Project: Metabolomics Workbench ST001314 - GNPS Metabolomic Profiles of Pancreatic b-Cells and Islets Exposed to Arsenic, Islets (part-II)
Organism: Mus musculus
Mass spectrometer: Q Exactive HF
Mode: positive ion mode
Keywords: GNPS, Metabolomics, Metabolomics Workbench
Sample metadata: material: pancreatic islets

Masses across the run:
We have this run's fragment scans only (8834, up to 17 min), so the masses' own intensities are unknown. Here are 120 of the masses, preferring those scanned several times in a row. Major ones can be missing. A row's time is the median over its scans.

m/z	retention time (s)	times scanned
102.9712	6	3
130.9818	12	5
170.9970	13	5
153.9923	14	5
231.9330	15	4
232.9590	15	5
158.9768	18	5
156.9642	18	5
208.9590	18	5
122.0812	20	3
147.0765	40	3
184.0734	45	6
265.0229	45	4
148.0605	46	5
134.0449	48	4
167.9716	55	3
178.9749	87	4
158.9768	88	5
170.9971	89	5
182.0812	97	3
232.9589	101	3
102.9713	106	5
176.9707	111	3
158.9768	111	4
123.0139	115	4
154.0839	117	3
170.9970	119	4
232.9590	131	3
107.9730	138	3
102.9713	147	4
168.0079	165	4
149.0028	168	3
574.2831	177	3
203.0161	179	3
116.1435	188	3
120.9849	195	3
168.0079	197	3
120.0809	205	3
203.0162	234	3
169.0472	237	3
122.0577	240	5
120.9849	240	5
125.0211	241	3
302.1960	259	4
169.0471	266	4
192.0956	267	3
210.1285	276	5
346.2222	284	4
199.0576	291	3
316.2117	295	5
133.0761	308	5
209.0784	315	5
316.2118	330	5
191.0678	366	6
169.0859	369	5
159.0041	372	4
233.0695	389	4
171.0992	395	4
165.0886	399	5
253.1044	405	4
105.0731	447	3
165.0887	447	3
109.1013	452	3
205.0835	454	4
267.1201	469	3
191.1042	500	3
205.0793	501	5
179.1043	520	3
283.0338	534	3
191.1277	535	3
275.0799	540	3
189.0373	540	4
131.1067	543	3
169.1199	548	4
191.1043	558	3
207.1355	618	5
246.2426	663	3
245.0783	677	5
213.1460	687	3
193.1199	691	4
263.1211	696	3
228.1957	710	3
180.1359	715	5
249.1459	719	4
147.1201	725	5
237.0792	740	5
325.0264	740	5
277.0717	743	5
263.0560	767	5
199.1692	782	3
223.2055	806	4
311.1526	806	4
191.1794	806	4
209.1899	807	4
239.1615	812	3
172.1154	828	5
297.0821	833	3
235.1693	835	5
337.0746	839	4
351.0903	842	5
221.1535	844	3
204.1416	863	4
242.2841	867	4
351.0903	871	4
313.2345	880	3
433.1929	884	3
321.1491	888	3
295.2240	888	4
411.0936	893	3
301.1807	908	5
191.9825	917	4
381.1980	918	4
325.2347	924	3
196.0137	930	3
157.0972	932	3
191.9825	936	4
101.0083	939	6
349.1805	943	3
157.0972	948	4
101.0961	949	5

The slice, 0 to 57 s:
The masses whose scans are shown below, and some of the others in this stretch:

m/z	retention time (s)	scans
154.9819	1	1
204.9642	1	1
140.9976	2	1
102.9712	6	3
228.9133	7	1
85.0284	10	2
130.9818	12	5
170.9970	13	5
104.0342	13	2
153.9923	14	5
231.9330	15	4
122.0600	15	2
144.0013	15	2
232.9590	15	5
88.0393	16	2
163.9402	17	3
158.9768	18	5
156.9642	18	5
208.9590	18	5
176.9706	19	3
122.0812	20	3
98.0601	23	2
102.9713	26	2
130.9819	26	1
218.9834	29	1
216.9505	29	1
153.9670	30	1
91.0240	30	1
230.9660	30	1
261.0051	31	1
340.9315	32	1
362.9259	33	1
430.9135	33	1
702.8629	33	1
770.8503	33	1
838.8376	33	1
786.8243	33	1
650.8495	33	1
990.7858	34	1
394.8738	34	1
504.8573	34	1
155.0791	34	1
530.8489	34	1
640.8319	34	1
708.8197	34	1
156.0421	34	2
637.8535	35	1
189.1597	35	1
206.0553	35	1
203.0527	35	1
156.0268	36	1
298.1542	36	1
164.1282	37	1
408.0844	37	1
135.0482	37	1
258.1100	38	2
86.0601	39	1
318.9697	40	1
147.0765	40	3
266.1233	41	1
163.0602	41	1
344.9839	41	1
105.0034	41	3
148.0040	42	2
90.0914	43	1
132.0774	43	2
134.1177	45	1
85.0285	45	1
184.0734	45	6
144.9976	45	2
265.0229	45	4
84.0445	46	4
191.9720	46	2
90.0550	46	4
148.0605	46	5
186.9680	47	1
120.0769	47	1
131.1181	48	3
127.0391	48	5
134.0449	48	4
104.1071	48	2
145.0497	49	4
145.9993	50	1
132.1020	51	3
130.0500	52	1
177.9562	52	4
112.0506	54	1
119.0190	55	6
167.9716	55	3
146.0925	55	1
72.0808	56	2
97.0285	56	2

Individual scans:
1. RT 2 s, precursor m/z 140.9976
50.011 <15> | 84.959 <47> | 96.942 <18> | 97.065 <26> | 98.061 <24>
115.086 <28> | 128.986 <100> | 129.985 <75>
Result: Likely inorganic or metal-containing ion.

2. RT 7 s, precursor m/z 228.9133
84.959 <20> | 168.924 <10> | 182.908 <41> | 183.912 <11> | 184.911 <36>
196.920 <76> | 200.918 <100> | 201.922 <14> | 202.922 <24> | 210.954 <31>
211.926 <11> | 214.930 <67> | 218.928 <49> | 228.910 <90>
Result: Likely inorganic or metal-containing ion.

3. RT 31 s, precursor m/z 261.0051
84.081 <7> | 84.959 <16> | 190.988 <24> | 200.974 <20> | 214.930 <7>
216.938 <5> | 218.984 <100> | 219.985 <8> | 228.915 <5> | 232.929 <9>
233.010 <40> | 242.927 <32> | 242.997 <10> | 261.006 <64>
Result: Likely inorganic or metal-containing ion.

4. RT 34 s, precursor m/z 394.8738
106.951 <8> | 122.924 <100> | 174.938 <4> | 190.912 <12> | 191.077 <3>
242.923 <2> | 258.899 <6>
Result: Likely inorganic or metal-containing ion.

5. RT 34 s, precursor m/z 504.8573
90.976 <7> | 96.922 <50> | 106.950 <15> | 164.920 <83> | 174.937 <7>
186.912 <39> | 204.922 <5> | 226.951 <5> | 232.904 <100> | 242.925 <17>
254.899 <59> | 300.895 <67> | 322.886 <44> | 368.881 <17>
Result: Likely inorganic or metal-containing ion.

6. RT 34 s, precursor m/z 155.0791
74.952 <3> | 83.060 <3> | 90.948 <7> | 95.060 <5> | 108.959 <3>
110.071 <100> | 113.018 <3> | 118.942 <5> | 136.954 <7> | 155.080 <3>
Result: Ion formula probably C5H12N2NaO2+.

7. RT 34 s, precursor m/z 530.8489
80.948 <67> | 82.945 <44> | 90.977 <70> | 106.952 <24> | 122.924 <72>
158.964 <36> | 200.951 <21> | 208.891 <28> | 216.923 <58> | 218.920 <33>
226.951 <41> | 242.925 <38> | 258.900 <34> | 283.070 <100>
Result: Likely inorganic or metal-containing ion.

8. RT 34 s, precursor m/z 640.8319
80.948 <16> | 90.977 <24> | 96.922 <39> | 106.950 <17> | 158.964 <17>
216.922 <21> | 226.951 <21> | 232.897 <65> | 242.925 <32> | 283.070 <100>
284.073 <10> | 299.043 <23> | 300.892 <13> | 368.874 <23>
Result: Likely inorganic or metal-containing ion.

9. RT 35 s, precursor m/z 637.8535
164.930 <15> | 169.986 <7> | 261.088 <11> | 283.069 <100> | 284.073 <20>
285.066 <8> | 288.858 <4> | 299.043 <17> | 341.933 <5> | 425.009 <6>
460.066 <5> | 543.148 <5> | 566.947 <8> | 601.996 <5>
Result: Likely inorganic or metal-containing ion. This scan alone may not settle the call.

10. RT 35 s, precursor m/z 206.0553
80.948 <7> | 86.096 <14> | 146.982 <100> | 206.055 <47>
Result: [M+Na]+ of C5H14NO4P, probably Phosphocholine, C[N+](C)(C)CCOP(=O)([O-])O. Class: Organic phosphoric acids and derivatives.
Chance of each structure for C5H14NO4P [M+Na]+: Phosphocholine, C[N+](C)(C)CCOP(=O)([O-])O 72% | none of these 28%
Annotated peaks: 86.096 C5H12N+ | 146.982 C2H5NaO4P+ (loss of C3H9N) | 206.055 precursor

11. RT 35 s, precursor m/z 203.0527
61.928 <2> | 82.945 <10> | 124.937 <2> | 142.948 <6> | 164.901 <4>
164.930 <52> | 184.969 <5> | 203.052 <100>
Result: Likely inorganic or metal-containing ion.

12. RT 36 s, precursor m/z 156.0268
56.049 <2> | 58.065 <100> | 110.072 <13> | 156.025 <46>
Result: Ion formula probably C4H7NNaO4+. Some main peaks are unassigned, so the spectrum may be mixed.

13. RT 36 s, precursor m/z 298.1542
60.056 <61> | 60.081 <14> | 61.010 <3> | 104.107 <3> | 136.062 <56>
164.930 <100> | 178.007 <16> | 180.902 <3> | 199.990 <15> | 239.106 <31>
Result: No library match. Formula: undetermined.

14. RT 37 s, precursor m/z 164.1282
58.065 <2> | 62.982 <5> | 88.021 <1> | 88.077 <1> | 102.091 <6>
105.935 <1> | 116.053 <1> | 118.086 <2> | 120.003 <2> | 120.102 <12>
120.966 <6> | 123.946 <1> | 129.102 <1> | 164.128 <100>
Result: Ion C7H18NO3+, likely [M]+ of C7H18NO3; structure open.
Chance of each structure for C7H18NO3 [M]+: tris(2-hydroxyethyl)-methylazanium, C[N+](CCO)(CCO)CCO 33% | none of these 67%
Annotated peaks: 58.065 C3H8N+ | 102.091 C5H12NO+ (loss of C2H6O2) | 118.086 C5H12NO2+ (loss of C2H6O) | 120.102 C5H14NO2+ (loss of C2H4O) | 164.128 precursor

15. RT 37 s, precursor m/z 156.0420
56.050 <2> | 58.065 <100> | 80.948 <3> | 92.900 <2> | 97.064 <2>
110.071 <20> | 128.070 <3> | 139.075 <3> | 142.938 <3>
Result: Ion C3H11NO4P+, likely [M+H]+ of C3H10NO4P; structure open.
Chance of each structure for C3H10NO4P [M+H]+: N-Methylethanolamine phosphate, CNCCOP(=O)(O)O 6% | 3-aminopropyl dihydrogen phosphate, NCCCOP(=O)(O)O 5% | none of these 89%
Annotated peaks: 58.065 C3H8N+ (loss of H3PO4)

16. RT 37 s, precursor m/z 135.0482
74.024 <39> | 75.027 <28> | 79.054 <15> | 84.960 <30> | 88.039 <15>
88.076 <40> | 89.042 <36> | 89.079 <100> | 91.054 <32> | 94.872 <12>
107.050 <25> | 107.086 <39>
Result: The ion is C4H8NO4+. The selected precursor is its M+1 isotope peak.

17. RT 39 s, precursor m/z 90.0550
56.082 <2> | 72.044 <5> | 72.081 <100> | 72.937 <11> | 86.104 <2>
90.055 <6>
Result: The ion is C3H8NO2+. Some main peaks are unassigned, so the spectrum may be mixed.

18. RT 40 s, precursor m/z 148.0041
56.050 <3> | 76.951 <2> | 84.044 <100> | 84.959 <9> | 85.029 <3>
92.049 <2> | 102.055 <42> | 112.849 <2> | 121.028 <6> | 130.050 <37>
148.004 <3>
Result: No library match. Formula: undetermined.

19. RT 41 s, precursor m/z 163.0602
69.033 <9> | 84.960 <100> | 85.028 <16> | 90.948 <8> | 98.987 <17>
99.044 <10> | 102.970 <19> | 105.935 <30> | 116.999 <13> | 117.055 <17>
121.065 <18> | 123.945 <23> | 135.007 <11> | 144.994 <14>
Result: Ion formula probably C6H11O5+. Some main peaks are unassigned, so the spectrum may be mixed.

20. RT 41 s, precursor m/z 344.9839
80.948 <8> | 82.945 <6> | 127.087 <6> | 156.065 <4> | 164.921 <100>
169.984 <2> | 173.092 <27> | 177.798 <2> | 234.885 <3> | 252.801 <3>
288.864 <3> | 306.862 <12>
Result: Likely inorganic or metal-containing ion.

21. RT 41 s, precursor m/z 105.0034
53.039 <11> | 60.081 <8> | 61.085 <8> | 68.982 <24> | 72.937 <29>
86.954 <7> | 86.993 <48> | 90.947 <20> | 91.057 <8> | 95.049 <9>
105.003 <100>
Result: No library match. Formula: undetermined. Mass differences fit H2O to 86.993, 2 H2O to 68.982.

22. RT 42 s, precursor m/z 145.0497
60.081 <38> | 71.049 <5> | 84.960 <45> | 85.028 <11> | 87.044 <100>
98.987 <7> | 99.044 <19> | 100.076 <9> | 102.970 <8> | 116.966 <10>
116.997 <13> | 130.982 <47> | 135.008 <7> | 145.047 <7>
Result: Ion formula probably C6H9O4+.

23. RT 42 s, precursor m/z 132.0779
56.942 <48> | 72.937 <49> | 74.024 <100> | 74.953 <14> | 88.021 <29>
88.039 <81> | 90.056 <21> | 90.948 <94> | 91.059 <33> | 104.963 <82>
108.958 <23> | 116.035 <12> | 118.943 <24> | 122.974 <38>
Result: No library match. Formula: undetermined.

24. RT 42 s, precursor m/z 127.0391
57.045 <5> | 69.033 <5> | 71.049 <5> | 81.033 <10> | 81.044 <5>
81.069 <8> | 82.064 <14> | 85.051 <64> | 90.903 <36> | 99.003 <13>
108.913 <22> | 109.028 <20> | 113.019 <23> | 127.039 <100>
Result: Ion formula probably C6H7O3+.

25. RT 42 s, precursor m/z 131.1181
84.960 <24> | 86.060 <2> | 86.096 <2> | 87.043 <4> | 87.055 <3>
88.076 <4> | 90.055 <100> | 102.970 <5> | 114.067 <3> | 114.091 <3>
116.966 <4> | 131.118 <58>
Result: Ion C6H15N2O+, likely [M+H]+ of C6H14N2O; structure open. Some main peaks are unassigned, so the spectrum may be mixed.

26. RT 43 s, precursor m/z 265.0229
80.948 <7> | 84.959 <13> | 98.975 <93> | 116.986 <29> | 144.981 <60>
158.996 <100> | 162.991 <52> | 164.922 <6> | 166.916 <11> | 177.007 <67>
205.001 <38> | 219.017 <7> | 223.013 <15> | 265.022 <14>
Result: Probably not a sample metabolite as such: calcium adduct ion, CaC7H13O8+.

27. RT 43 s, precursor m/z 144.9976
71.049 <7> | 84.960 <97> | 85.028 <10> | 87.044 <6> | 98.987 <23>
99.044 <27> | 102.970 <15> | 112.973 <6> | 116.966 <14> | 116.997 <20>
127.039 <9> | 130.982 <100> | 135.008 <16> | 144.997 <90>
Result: Likely inorganic or metal-containing ion.

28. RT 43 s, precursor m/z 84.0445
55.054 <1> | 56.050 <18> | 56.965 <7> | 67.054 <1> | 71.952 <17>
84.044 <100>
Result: The ion is C4H6NO+. This scan alone may not settle the call.

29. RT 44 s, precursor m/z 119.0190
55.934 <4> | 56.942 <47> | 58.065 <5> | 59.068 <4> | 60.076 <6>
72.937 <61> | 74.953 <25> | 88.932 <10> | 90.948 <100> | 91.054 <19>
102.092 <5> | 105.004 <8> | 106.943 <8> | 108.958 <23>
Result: Likely inorganic or metal-containing ion.

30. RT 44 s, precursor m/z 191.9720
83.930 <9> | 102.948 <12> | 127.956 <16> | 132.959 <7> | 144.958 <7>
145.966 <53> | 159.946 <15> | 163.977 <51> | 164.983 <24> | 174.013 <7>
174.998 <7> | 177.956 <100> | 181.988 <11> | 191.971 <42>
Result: Likely inorganic or metal-containing ion.

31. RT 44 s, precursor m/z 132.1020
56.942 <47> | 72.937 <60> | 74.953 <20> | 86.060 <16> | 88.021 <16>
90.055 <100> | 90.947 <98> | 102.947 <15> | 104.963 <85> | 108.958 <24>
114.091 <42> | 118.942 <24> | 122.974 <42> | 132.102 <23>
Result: Likely inorganic or metal-containing ion.

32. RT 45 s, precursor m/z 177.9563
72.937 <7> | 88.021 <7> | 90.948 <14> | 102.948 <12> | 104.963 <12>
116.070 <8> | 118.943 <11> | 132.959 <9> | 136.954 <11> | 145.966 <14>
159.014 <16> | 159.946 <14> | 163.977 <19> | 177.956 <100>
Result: Likely inorganic or metal-containing ion.

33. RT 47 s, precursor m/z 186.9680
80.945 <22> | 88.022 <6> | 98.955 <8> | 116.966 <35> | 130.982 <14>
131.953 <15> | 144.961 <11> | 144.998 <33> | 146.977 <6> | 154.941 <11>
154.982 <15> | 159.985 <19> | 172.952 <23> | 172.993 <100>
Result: Likely inorganic or metal-containing ion.

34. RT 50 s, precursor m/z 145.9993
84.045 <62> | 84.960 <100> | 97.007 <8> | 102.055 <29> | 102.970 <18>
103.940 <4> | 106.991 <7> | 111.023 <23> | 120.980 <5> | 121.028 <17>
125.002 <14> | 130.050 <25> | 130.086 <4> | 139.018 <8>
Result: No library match. Formula: undetermined.

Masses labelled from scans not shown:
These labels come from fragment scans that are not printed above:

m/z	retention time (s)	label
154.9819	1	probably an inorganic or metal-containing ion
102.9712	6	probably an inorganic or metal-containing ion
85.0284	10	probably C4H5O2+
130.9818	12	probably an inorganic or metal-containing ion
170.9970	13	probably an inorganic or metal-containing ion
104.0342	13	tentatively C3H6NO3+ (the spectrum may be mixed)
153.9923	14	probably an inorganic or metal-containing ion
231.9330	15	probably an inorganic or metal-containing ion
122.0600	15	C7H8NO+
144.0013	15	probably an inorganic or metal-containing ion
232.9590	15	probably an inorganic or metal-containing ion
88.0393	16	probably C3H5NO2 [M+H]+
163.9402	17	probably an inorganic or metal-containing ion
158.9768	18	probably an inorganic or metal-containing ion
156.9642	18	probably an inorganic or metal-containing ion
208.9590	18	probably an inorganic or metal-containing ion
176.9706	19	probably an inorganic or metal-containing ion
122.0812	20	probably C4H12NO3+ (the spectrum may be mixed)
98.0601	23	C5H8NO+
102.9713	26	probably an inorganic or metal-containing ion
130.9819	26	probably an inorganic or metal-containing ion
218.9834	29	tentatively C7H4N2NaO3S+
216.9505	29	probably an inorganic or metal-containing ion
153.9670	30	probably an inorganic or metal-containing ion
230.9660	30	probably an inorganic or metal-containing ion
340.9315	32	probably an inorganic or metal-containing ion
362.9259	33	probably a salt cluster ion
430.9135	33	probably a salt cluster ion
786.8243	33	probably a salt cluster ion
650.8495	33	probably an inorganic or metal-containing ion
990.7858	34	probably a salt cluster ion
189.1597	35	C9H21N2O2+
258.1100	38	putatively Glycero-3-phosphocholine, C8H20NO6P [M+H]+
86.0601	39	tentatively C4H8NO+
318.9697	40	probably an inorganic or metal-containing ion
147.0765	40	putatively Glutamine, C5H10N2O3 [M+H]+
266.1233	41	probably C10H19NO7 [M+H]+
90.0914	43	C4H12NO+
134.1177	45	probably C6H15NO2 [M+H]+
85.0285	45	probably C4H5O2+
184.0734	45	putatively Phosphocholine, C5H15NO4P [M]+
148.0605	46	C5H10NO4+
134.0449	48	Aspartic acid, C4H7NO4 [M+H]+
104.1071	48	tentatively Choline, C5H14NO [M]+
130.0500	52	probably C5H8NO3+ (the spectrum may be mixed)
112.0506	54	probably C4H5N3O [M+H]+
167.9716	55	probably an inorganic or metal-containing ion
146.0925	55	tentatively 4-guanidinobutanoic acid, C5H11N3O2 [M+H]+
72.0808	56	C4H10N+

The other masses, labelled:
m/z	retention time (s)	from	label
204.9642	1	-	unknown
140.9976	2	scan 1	probably an inorganic or metal-containing ion
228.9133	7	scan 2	probably an inorganic or metal-containing ion
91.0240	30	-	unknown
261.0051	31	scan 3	probably an inorganic or metal-containing ion
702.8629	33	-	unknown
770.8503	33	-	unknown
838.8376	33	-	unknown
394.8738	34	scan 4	probably an inorganic or metal-containing ion
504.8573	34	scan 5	probably an inorganic or metal-containing ion
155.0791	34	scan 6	tentatively C5H12N2NaO2+
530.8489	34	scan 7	probably an inorganic or metal-containing ion
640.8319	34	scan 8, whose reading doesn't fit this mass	unknown
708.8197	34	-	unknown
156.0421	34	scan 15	probably C3H10NO4P [M+H]+
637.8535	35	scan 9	probably an inorganic or metal-containing ion
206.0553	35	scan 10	likely Phosphocholine, C5H14NO4P [M+Na]+
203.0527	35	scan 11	probably an inorganic or metal-containing ion
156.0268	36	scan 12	tentatively C4H7NNaO4+ (the spectrum may be mixed)
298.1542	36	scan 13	unknown
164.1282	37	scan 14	probably C7H18NO3 [M]+
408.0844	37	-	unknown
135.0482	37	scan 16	perhaps an isotope peak of C4H8NO4+
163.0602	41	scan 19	tentatively C6H11O5+ (the spectrum may be mixed)
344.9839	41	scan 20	probably an inorganic or metal-containing ion
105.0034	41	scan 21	unknown
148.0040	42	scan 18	unknown
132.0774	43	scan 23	unknown
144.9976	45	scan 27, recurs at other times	probably an inorganic or metal-containing ion (perhaps background, or a peak's tail)
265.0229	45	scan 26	probably a calcium adduct ion
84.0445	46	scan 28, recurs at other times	probably C4H6NO+ (perhaps background, or a peak's tail)
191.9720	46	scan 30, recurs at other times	probably an inorganic or metal-containing ion (perhaps background, or a peak's tail)
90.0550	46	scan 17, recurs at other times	probably C3H8NO2+ (the spectrum may be mixed) (perhaps background, or a peak's tail)
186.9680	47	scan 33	probably an inorganic or metal-containing ion
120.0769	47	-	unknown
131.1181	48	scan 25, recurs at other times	probably C6H14N2O [M+H]+ (the spectrum may be mixed) (perhaps background, or a peak's tail)
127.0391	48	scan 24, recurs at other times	tentatively C6H7O3+ (perhaps background, or a peak's tail)
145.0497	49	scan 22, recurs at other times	tentatively C6H9O4+ (perhaps background, or a peak's tail)
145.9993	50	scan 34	unknown
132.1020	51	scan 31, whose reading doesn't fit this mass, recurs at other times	unknown (perhaps background, or a peak's tail)
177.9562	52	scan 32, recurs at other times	probably an inorganic or metal-containing ion (perhaps background, or a peak's tail)
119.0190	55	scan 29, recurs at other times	probably an inorganic or metal-containing ion (perhaps background, or a peak's tail)
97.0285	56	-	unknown